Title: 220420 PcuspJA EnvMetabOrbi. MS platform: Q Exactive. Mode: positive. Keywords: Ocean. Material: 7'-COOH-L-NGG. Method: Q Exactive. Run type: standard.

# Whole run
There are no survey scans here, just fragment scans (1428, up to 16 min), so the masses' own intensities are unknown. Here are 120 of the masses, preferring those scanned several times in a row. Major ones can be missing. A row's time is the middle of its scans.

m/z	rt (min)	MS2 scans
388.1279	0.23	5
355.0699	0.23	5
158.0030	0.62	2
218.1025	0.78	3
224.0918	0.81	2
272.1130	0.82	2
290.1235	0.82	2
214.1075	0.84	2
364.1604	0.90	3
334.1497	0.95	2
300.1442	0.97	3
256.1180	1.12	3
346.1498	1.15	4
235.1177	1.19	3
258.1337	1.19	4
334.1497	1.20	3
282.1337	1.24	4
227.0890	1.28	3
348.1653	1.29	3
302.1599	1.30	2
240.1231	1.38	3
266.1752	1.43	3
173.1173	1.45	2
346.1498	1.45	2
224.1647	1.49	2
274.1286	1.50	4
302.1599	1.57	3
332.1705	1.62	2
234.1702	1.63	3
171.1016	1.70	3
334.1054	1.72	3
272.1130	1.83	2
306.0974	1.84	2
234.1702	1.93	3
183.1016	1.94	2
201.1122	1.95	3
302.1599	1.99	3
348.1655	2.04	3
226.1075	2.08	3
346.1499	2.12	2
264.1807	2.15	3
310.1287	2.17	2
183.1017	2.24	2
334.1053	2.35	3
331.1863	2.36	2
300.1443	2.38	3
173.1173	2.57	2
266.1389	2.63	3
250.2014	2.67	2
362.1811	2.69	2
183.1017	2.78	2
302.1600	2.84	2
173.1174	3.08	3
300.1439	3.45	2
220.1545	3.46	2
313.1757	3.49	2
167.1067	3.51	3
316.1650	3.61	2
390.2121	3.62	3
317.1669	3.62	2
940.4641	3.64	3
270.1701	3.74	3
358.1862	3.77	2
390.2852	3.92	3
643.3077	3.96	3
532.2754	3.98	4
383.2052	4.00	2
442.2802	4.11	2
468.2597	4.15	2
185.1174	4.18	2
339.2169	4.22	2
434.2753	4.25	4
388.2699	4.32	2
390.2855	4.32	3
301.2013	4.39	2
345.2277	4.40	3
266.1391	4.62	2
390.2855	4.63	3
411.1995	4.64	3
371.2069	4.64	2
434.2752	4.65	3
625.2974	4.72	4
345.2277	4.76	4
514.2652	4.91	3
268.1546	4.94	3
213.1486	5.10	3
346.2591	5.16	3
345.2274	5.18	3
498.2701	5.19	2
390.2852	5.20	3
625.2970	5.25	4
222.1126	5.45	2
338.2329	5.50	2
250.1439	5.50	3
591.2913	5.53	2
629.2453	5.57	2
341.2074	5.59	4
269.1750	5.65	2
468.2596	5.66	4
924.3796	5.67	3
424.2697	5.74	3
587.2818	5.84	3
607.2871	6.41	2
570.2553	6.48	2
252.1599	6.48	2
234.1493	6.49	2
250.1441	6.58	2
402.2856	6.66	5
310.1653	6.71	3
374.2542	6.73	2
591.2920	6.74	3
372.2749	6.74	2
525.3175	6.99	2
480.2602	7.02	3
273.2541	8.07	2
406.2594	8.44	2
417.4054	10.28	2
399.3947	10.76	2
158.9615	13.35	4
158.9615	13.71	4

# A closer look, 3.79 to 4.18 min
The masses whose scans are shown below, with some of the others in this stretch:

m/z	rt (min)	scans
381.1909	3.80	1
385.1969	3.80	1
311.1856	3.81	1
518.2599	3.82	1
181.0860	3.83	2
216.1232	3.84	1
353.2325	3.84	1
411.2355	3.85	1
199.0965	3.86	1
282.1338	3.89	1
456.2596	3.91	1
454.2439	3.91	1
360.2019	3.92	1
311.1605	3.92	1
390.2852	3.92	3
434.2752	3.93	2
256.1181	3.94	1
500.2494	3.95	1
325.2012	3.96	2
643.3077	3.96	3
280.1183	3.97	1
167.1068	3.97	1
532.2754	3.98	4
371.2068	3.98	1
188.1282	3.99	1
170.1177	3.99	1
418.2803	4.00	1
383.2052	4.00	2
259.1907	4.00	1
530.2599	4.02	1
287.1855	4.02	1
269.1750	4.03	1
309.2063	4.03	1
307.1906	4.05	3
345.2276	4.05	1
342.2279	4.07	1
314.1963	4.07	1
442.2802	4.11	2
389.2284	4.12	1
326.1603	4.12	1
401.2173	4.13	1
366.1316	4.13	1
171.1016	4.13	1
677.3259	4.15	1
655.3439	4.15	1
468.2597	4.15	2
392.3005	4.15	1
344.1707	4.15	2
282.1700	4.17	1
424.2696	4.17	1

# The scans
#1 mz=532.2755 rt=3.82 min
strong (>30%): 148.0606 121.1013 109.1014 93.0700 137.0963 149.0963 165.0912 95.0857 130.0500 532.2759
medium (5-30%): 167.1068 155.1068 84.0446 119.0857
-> Best ion formula, uncertain: C25H42NO11+.
Assigned peaks: 84.0446 = C4H6NO+ | 93.0700 = C7H9+ | 95.0857 = C7H11+ | 109.1014 = C8H13+ | 119.0857 = C9H11+ | 130.0500 = C5H8NO3+ | 148.0606 = C5H10NO4+ | 149.0963 = C10H13O+ | 155.1068 = C9H15O2+ | 165.0912 = C10H13O2+ | 167.1068 = C10H15O2+ | 532.2759 = C25H42NO11+ (precursor)

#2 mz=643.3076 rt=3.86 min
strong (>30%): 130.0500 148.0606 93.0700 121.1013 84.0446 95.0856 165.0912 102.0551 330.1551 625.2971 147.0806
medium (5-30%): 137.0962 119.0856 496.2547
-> Losses from the precursor: H2O to 625.2971. Tentative formulas, best first: C30H47N2O13+ 0.79. Assuming C30H47N2O13+: fragments: 625.2971 C30H45N2O12+, 496.2547 C25H38NO9+, 330.1551 C15H24NO7+, 165.0912 C10H13O2+, 148.0606 C5H10NO4+, 147.0806 C10H11O+, 130.0500 C5H8NO3+, 119.0856 C9H11+, 102.0551 C4H8NO2+, 95.0856 C7H11+, 93.0700 C7H9+, 84.0446 C4H6NO+. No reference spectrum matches.

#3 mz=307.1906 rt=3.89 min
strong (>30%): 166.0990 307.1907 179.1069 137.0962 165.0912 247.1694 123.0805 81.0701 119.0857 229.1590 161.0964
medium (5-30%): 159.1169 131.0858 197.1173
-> The ion is C18H27O4+.
Assigned peaks: 81.0701 = C6H9+ | 119.0857 = C9H11+ | 123.0805 = C8H11O+ | 131.0858 = C10H11+ | 159.1169 = C12H15+ | 161.0964 = C11H13O+ | 165.0912 = C10H13O2+ | 166.0990 = C10H14O2+• | 179.1069 = C11H15O2+ | 197.1173 = C11H17O3+ | 229.1590 = C16H21O+ loss of C2H6O3 | 247.1694 = C16H23O2+ loss of C2H4O2 | 307.1907 = C18H27O4+ (precursor)

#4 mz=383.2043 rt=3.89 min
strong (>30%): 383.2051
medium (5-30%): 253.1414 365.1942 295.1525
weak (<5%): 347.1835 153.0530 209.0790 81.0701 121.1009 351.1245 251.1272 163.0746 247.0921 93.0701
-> Best ion formula, uncertain: C18H32NaO7+.
Assigned peaks: 153.0530 = C6H10NaO3+ | 209.0790 = C9H14NaO4+ | 253.1414 = C12H22NaO4+ | 295.1525 = C14H24NaO5+ loss of C4H8O2 | 365.1942 = C18H30NaO6+ loss of H2O | 383.2051 = C18H32NaO7+ (precursor)

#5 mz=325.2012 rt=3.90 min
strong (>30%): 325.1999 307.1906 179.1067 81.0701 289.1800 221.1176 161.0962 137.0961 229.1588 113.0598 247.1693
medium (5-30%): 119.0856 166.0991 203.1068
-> The ion is C18H29O5+.
Assigned peaks: 81.0701 = C6H9+ | 113.0598 = C6H9O2+ | 119.0856 = C9H11+ | 161.0962 = C11H13O+ | 166.0991 = C10H14O2+• | 179.1067 = C11H15O2+ | 221.1176 = C13H17O3+ | 229.1588 = C16H21O+ | 247.1693 = C16H23O2+ loss of C2H6O3 | 289.1800 = C18H25O3+ loss of 2 H2O | 307.1906 = C18H27O4+ loss of H2O | 325.1999 = C18H29O5+ (precursor)

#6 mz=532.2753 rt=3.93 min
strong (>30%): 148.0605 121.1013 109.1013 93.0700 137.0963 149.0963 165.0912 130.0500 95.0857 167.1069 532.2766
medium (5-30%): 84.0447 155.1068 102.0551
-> Best ion formula, uncertain: C25H42NO11+.
Assigned peaks: 84.0447 = C4H6NO+ | 93.0700 = C7H9+ | 95.0857 = C7H11+ | 102.0551 = C4H8NO2+ | 109.1013 = C8H13+ | 130.0500 = C5H8NO3+ | 148.0605 = C5H10NO4+ | 149.0963 = C10H13O+ | 155.1068 = C9H15O2+ | 165.0912 = C10H13O2+ | 167.1069 = C10H15O2+ | 532.2766 = C25H42NO11+ (precursor)

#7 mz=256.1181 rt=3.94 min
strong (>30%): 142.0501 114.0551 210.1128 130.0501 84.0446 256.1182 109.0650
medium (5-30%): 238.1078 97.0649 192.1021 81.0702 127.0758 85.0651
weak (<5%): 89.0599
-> The ion is C12H18NO5+.
Assigned peaks: 81.0702 = C6H9+ | 84.0446 = C4H6NO+ | 85.0651 = C5H9O+ | 97.0649 = C6H9O+ | 109.0650 = C7H9O+ | 114.0551 = C5H8NO2+ | 127.0758 = C7H11O2+ | 130.0501 = C5H8NO3+ | 142.0501 = C6H8NO3+ | 192.1021 = C11H14NO2+ loss of CH2O2 + H2O | 210.1128 = C11H16NO3+ loss of CH2O2 | 238.1078 = C12H16NO4+ loss of H2O | 256.1182 = C12H18NO5+ (precursor)

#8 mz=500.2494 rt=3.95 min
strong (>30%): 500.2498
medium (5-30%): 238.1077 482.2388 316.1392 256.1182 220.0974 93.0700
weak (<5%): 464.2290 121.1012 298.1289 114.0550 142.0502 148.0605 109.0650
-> Best ion formula, uncertain: C24H38NO10+.
Assigned peaks: 93.0700 = C7H9+ | 109.0650 = C7H9O+ | 114.0550 = C5H8NO2+ | 142.0502 = C6H8NO3+ | 148.0605 = C5H10NO4+ | 220.0974 = C12H14NO3+ | 238.1077 = C12H16NO4+ | 256.1182 = C12H18NO5+ | 298.1289 = C14H20NO6+ | 316.1392 = C14H22NO7+ | 464.2290 = C24H34NO8+ loss of 2 H2O | 482.2388 = C24H36NO9+ loss of H2O | 500.2498 = C24H38NO10+ (precursor)

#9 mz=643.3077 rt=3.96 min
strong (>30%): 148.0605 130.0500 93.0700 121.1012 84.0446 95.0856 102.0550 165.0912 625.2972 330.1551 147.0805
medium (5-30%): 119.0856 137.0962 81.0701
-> Losses from the precursor: H2O to 625.2972. Tentative formulas, best first: C30H47N2O13+ 0.82. Assuming C30H47N2O13+: fragment formulas: 625.2972 C30H45N2O12+, 330.1551 C15H24NO7+, 165.0912 C10H13O2+, 148.0605 C5H10NO4+, 147.0805 C10H11O+, 130.0500 C5H8NO3+, 119.0856 C9H11+, 102.0550 C4H8NO2+, 95.0856 C7H11+, 93.0700 C7H9+, 84.0446 C4H6NO+, 81.0701 C6H9+. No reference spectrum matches.

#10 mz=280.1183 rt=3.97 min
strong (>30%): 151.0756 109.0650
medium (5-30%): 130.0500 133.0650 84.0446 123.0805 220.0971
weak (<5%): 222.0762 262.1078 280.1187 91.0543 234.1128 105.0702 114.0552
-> The ion is C14H18NO5+. Likely class: Carboxylic acids and derivatives.
Assigned peaks: 84.0446 = C4H6NO+ | 109.0650 = C7H9O+ | 123.0805 = C8H11O+ | 130.0500 = C5H8NO3+ | 133.0650 = C9H9O+ | 151.0756 = C9H11O2+ | 220.0971 = C12H14NO3+ loss of C2H4O2 | 222.0762 = C11H12NO4+ loss of C3H6O | 262.1078 = C14H16NO4+ loss of H2O | 280.1187 = C14H18NO5+ (precursor)

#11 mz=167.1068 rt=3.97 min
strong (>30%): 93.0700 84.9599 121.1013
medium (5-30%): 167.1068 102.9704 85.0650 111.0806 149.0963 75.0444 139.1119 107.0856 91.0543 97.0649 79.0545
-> The ion is C10H15O2+.
Assigned peaks: 75.0444 = C3H7O2+ loss of C7H8 | 79.0545 = C6H7+ loss of C4H8O2 | 85.0650 = C5H9O+ loss of C5H6O | 91.0543 = C7H7+ loss of C3H8O2 | 93.0700 = C7H9+ loss of C3H6O2 | 97.0649 = C6H9O+ loss of C4H6O | 107.0856 = C8H11+ loss of C2H4O2 | 111.0806 = C7H11O+ loss of C3H4O | 139.1119 = C9H15O+ loss of CO | 149.0963 = C10H13O+ loss of H2O | 167.1068 = C10H15O2+ (precursor)

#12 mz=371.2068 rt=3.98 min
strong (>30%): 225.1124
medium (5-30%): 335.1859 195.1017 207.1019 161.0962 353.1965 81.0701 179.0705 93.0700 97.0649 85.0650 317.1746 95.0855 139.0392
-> The ion is C19H31O7+.
Assigned peaks: 81.0701 = C6H9+ | 85.0650 = C5H9O+ | 93.0700 = C7H9+ | 95.0855 = C7H11+ | 97.0649 = C6H9O+ | 139.0392 = C7H7O3+ | 161.0962 = C11H13O+ | 179.0705 = C10H11O3+ | 195.1017 = C11H15O3+ | 207.1019 = C12H15O3+ | 225.1124 = C12H17O4+ | 317.1746 = C19H25O4+ loss of 3 H2O | 335.1859 = C19H27O5+ loss of 2 H2O | 353.1965 = C19H29O6+ loss of H2O

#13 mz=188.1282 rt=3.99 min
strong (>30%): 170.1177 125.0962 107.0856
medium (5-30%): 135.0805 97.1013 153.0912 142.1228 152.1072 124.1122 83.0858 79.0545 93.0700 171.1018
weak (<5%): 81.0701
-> Tentatively 9-amino-9-oxononanoic acid, NC(=O)CCCCCCCC(=O)O (C9H17NO3, [M+H]+). Likely class: Fatty Acyls.
Assigned peaks: 79.0545 = C6H7+ | 83.0858 = C6H11+ | 93.0700 = C7H9+ | 97.1013 = C7H13+ loss of C2H5NO3 | 107.0856 = C8H11+ | 124.1122 = C8H14N+ loss of CH2O2 + H2O | 125.0962 = C8H13O+ loss of CH5NO2 | 135.0805 = C9H11O+ loss of 2 H2O + NH3 | 142.1228 = C8H16NO+ loss of CH2O2 | 152.1072 = C9H14NO+ loss of 2 H2O | 153.0912 = C9H13O2+ loss of H2O + NH3 | 170.1177 = C9H16NO2+ loss of H2O | 171.1018 = C9H15O3+ loss of NH3
Ranked candidates for C9H17NO3 [M+H]+: 9-amino-9-oxononanoic acid, NC(=O)CCCCCCCC(=O)O 0.53 | 8-amino-7-oxononanoic acid, CC(N)C(=O)CCCCCC(=O)O 0.07 | 8-amino-2-methyl-8-oxooctanoic acid, CC(CCCCCC(N)=O)C(=O)O 0.05 | none of these 0.35

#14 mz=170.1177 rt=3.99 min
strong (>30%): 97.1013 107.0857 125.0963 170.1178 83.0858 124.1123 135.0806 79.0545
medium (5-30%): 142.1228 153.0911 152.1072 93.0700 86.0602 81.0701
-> Appears at about the same time as scan 13, and the two masses fit one molecule, C9H17NO3, as [M+H]+ there and [M+H-H2O]+ here. That would make the ion C9H16NO2+.
Assigned peaks: 79.0545 = C6H7+ loss of C3H9NO2 | 81.0701 = C6H9+ loss of C3H7NO2 | 83.0858 = C6H11+ loss of C3H5NO2 | 86.0602 = C4H8NO+ loss of C5H8O | 93.0700 = C7H9+ loss of C2H7NO2 | 97.1013 = C7H13+ loss of C2H3NO2 | 107.0857 = C8H11+ loss of CH5NO2 | 124.1123 = C8H14N+ loss of CH2O2 | 125.0963 = C8H13O+ loss of CH3NO | 135.0806 = C9H11O+ loss of H2O + NH3 | 142.1228 = C8H16NO+ loss of CO | 152.1072 = C9H14NO+ loss of H2O | 153.0911 = C9H13O2+ loss of NH3 | 170.1178 = C9H16NO2+ (precursor)

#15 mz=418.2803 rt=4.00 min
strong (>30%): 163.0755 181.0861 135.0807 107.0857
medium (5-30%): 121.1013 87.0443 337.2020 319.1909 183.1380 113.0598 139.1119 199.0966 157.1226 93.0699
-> Ion C21H40NO7+, likely [M+NH4]+ of C21H36O7; structure open.
Assigned peaks: 87.0443 = C4H7O2+ | 93.0699 = C7H9+ | 107.0857 = C8H11+ | 113.0598 = C6H9O2+ | 135.0807 = C9H11O+ | 139.1119 = C9H15O+ | 157.1226 = C9H17O2+ | 163.0755 = C10H11O2+ | 181.0861 = C10H13O3+ | 183.1380 = C11H19O2+ | 199.0966 = C10H15O4+ | 319.1909 = C19H27O4+ | 337.2020 = C19H29O5+

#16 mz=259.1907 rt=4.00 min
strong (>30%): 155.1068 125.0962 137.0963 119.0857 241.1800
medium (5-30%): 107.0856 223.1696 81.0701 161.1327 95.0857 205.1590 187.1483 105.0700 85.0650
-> Ion C14H27O4+, likely [M+H]+ of C14H26O4; structure open.
Assigned peaks: 81.0701 = C6H9+ | 85.0650 = C5H9O+ | 95.0857 = C7H11+ | 105.0700 = C8H9+ | 107.0856 = C8H11+ | 119.0857 = C9H11+ | 125.0962 = C8H13O+ | 155.1068 = C9H15O2+ | 161.1327 = C12H17+ | 187.1483 = C14H19+ | 205.1590 = C14H21O+ loss of 3 H2O | 223.1696 = C14H23O2+ loss of 2 H2O | 241.1800 = C14H25O3+ loss of H2O

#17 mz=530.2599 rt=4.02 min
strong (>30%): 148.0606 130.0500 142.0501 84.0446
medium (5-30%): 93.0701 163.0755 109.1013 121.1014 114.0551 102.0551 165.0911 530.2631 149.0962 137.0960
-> Best ion formula, uncertain: C25H40NO11+.
Assigned peaks: 84.0446 = C4H6NO+ | 93.0701 = C7H9+ | 102.0551 = C4H8NO2+ | 109.1013 = C8H13+ | 114.0551 = C5H8NO2+ | 130.0500 = C5H8NO3+ | 142.0501 = C6H8NO3+ | 148.0606 = C5H10NO4+ | 149.0962 = C10H13O+ | 163.0755 = C10H11O2+ | 165.0911 = C10H13O2+ | 530.2631 = C25H40NO11+ (precursor)

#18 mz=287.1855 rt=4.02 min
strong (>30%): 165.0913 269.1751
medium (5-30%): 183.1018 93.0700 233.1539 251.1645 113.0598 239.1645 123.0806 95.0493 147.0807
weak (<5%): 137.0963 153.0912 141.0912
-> Best ion formula, uncertain: C15H27O5+.
Assigned peaks: 93.0700 = C7H9+ | 95.0493 = C6H7O+ | 113.0598 = C6H9O2+ | 123.0806 = C8H11O+ | 147.0807 = C10H11O+ | 183.1018 = C10H15O3+ | 233.1539 = C15H21O2+ loss of 3 H2O | 239.1645 = C14H23O3+ loss of CH4O2 | 251.1645 = C15H23O3+ loss of 2 H2O | 269.1751 = C15H25O4+ loss of H2O
Ranked candidates for C15H26O5 [M+H]+: COC1OC2(C)OOC13C(CCO)CCCC3CC2C 0.38 | none of these 0.62

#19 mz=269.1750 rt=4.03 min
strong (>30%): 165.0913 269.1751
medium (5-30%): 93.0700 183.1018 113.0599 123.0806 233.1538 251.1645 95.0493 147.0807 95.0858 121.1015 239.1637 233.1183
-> The ion is C15H25O4+.
Assigned peaks: 93.0700 = C7H9+ | 95.0493 = C6H7O+ | 95.0858 = C7H11+ | 113.0599 = C6H9O2+ | 123.0806 = C8H11O+ | 147.0807 = C10H11O+ | 165.0913 = C10H13O2+ | 183.1018 = C10H15O3+ loss of C5H10O | 233.1538 = C15H21O2+ loss of 2 H2O | 239.1637 = C14H23O3+ loss of CH2O | 251.1645 = C15H23O3+ loss of H2O | 269.1751 = C15H25O4+ (precursor)

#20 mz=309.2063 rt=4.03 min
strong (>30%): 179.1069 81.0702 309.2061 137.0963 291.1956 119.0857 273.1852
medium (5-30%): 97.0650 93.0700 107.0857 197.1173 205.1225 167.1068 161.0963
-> The ion is C18H29O4+.
Assigned peaks: 81.0702 = C6H9+ | 93.0700 = C7H9+ | 97.0650 = C6H9O+ | 107.0857 = C8H11+ | 119.0857 = C9H11+ | 161.0963 = C11H13O+ | 167.1068 = C10H15O2+ | 179.1069 = C11H15O2+ | 197.1173 = C11H17O3+ | 205.1225 = C13H17O2+ | 273.1852 = C18H25O2+ loss of 2 H2O | 291.1956 = C18H27O3+ loss of H2O | 309.2061 = C18H29O4+ (precursor)

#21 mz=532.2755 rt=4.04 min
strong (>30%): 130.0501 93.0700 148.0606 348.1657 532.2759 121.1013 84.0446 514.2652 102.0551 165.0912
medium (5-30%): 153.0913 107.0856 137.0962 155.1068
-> Best ion formula, uncertain: C25H42NO11+.
Assigned peaks: 84.0446 = C4H6NO+ | 93.0700 = C7H9+ | 102.0551 = C4H8NO2+ | 107.0856 = C8H11+ | 130.0501 = C5H8NO3+ | 148.0606 = C5H10NO4+ | 153.0913 = C9H13O2+ | 155.1068 = C9H15O2+ | 165.0912 = C10H13O2+ | 348.1657 = C15H26NO8+ | 514.2652 = C25H40NO10+ loss of H2O | 532.2759 = C25H42NO11+ (precursor)

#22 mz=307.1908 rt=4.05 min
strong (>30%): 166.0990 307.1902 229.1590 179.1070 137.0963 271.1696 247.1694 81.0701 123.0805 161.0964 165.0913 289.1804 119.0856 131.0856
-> The ion is C18H27O4+.
Assigned peaks: 81.0701 = C6H9+ | 119.0856 = C9H11+ | 123.0805 = C8H11O+ | 131.0856 = C10H11+ | 161.0964 = C11H13O+ | 165.0913 = C10H13O2+ | 166.0990 = C10H14O2+• | 179.1070 = C11H15O2+ | 229.1590 = C16H21O+ loss of C2H6O3 | 247.1694 = C16H23O2+ loss of C2H4O2 | 271.1696 = C18H23O2+ loss of 2 H2O | 289.1804 = C18H25O3+ loss of H2O | 307.1902 = C18H27O4+ (precursor)

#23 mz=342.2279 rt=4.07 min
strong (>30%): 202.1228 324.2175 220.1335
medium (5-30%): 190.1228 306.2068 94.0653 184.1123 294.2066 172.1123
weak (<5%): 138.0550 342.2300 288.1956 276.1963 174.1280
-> The ion is C18H32NO5+. Another ion of the same compound would help confirm this. Much of the strong signal is not assigned to this ion.

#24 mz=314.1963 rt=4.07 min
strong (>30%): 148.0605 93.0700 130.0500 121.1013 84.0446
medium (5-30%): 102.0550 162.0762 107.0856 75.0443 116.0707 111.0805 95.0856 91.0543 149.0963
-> Ion C16H28NO5+, likely [M+H]+ of C16H27NO5; structure open.
Assigned peaks: 75.0443 = C3H7O2+ | 84.0446 = C4H6NO+ | 91.0543 = C7H7+ | 93.0700 = C7H9+ | 95.0856 = C7H11+ | 102.0550 = C4H8NO2+ | 107.0856 = C8H11+ | 111.0805 = C7H11O+ | 116.0707 = C5H10NO2+ | 130.0500 = C5H8NO3+ | 148.0605 = C5H10NO4+ | 149.0963 = C10H13O+ | 162.0762 = C6H12NO4+

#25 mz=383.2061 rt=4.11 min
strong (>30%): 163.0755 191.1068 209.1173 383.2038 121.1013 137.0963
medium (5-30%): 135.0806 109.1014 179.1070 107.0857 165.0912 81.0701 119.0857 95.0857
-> Best ion formula, uncertain: C20H31O7+.
Assigned peaks: 81.0701 = C6H9+ | 95.0857 = C7H11+ | 107.0857 = C8H11+ | 109.1014 = C8H13+ | 119.0857 = C9H11+ | 135.0806 = C9H11O+ | 163.0755 = C10H11O2+ | 165.0912 = C10H13O2+ | 179.1070 = C11H15O2+ | 191.1068 = C12H15O2+ | 209.1173 = C12H17O3+ | 383.2038 = C20H31O7+ (precursor)

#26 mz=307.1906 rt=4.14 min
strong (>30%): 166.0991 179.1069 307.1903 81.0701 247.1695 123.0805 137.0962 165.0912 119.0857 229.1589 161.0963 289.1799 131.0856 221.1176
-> The ion is C18H27O4+.
Assigned peaks: 81.0701 = C6H9+ | 119.0857 = C9H11+ | 123.0805 = C8H11O+ | 131.0856 = C10H11+ | 161.0963 = C11H13O+ | 165.0912 = C10H13O2+ | 166.0991 = C10H14O2+• | 179.1069 = C11H15O2+ | 221.1176 = C13H17O3+ loss of C5H10O | 229.1589 = C16H21O+ loss of C2H6O3 | 247.1695 = C16H23O2+ loss of C2H4O2 | 289.1799 = C18H25O3+ loss of H2O | 307.1903 = C18H27O4+ (precursor)

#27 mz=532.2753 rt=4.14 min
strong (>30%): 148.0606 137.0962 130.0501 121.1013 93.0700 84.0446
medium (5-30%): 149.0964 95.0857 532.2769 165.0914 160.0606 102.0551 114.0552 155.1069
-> Best ion formula, uncertain: C25H42NO11+.
Assigned peaks: 84.0446 = C4H6NO+ | 93.0700 = C7H9+ | 95.0857 = C7H11+ | 102.0551 = C4H8NO2+ | 114.0552 = C5H8NO2+ | 130.0501 = C5H8NO3+ | 148.0606 = C5H10NO4+ | 149.0964 = C10H13O+ | 155.1069 = C9H15O2+ | 160.0606 = C6H10NO4+ | 165.0914 = C10H13O2+ | 532.2769 = C25H42NO11+ (precursor)

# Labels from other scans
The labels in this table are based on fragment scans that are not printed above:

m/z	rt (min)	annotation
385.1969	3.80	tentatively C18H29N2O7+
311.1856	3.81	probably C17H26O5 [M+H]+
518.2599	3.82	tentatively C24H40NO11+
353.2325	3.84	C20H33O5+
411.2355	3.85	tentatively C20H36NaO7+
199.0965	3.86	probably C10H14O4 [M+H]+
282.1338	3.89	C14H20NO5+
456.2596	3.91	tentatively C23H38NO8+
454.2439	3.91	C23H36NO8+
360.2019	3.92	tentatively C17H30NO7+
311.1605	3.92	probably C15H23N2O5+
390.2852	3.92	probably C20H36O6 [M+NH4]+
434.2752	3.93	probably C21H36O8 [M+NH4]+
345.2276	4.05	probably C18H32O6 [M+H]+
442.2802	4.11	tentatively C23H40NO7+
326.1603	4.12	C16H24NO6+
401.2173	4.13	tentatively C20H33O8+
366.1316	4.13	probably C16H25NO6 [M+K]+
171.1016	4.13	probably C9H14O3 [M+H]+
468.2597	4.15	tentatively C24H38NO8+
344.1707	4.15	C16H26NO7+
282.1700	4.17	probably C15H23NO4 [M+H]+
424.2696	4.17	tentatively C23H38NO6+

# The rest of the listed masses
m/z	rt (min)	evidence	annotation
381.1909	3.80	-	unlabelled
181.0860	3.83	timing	probably [M+H-H2O]+ of the molecule that gives 199.0965 (C10H14O4)
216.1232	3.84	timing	probably [M+NH4]+ of the molecule that gives 199.0965 (C10H14O4)
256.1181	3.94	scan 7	C12H18NO5+
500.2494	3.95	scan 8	tentatively C24H38NO10+
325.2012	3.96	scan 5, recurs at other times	C18H29O5+ (perhaps background, or a peak's tail)
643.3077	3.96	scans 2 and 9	unlabelled
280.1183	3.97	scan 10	C14H18NO5+
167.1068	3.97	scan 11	C10H15O2+
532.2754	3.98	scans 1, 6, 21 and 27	tentatively C25H42NO11+
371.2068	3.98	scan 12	C19H31O7+
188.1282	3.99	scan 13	tentatively 9-amino-9-oxononanoic acid, C9H17NO3 [M+H]+
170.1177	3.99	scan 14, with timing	probably [M+H-H2O]+ of the molecule that gives 188.1282 (tentatively 9-amino-9-oxononanoic acid)
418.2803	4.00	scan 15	probably C21H36O7 [M+NH4]+
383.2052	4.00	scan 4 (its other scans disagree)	tentatively C18H32NaO7+
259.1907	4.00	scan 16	probably C14H26O4 [M+H]+
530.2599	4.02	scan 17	tentatively C25H40NO11+
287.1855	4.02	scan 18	tentatively C15H27O5+
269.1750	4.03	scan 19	C15H25O4+
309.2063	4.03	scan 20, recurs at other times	C18H29O4+ (perhaps background, or a peak's tail)
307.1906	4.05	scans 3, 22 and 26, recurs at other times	C18H27O4+ (perhaps background, or a peak's tail)
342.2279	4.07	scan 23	probably C18H32NO5+ (the spectrum may be mixed)
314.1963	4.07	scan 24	probably C16H27NO5 [M+H]+
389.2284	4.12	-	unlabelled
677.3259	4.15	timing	probably [2M+Na]+ of the molecule that gives 366.1316 (C16H25NO6)
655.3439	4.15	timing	probably [2M+H]+ of the molecule that gives 366.1316 (C16H25NO6)
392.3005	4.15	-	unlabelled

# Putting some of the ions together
- At 3.86 min, 3 masses probably come from one molecule, C10H14O4: 199.0965 [M+H]+, 216.1232 [M+NH4]+ and 181.0860 [M+H-H2O]+.
- At 3.99 min, 2 masses probably come from one molecule, tentatively 9-amino-9-oxononanoic acid (C9H17NO3): 188.1282 [M+H]+ and 170.1177 [M+H-H2O]+.
- At 4.13 min, 3 masses probably come from one molecule, C16H25NO6: 366.1316 [M+K]+, 655.3439 [2M+H]+ and 677.3259 [2M+Na]+.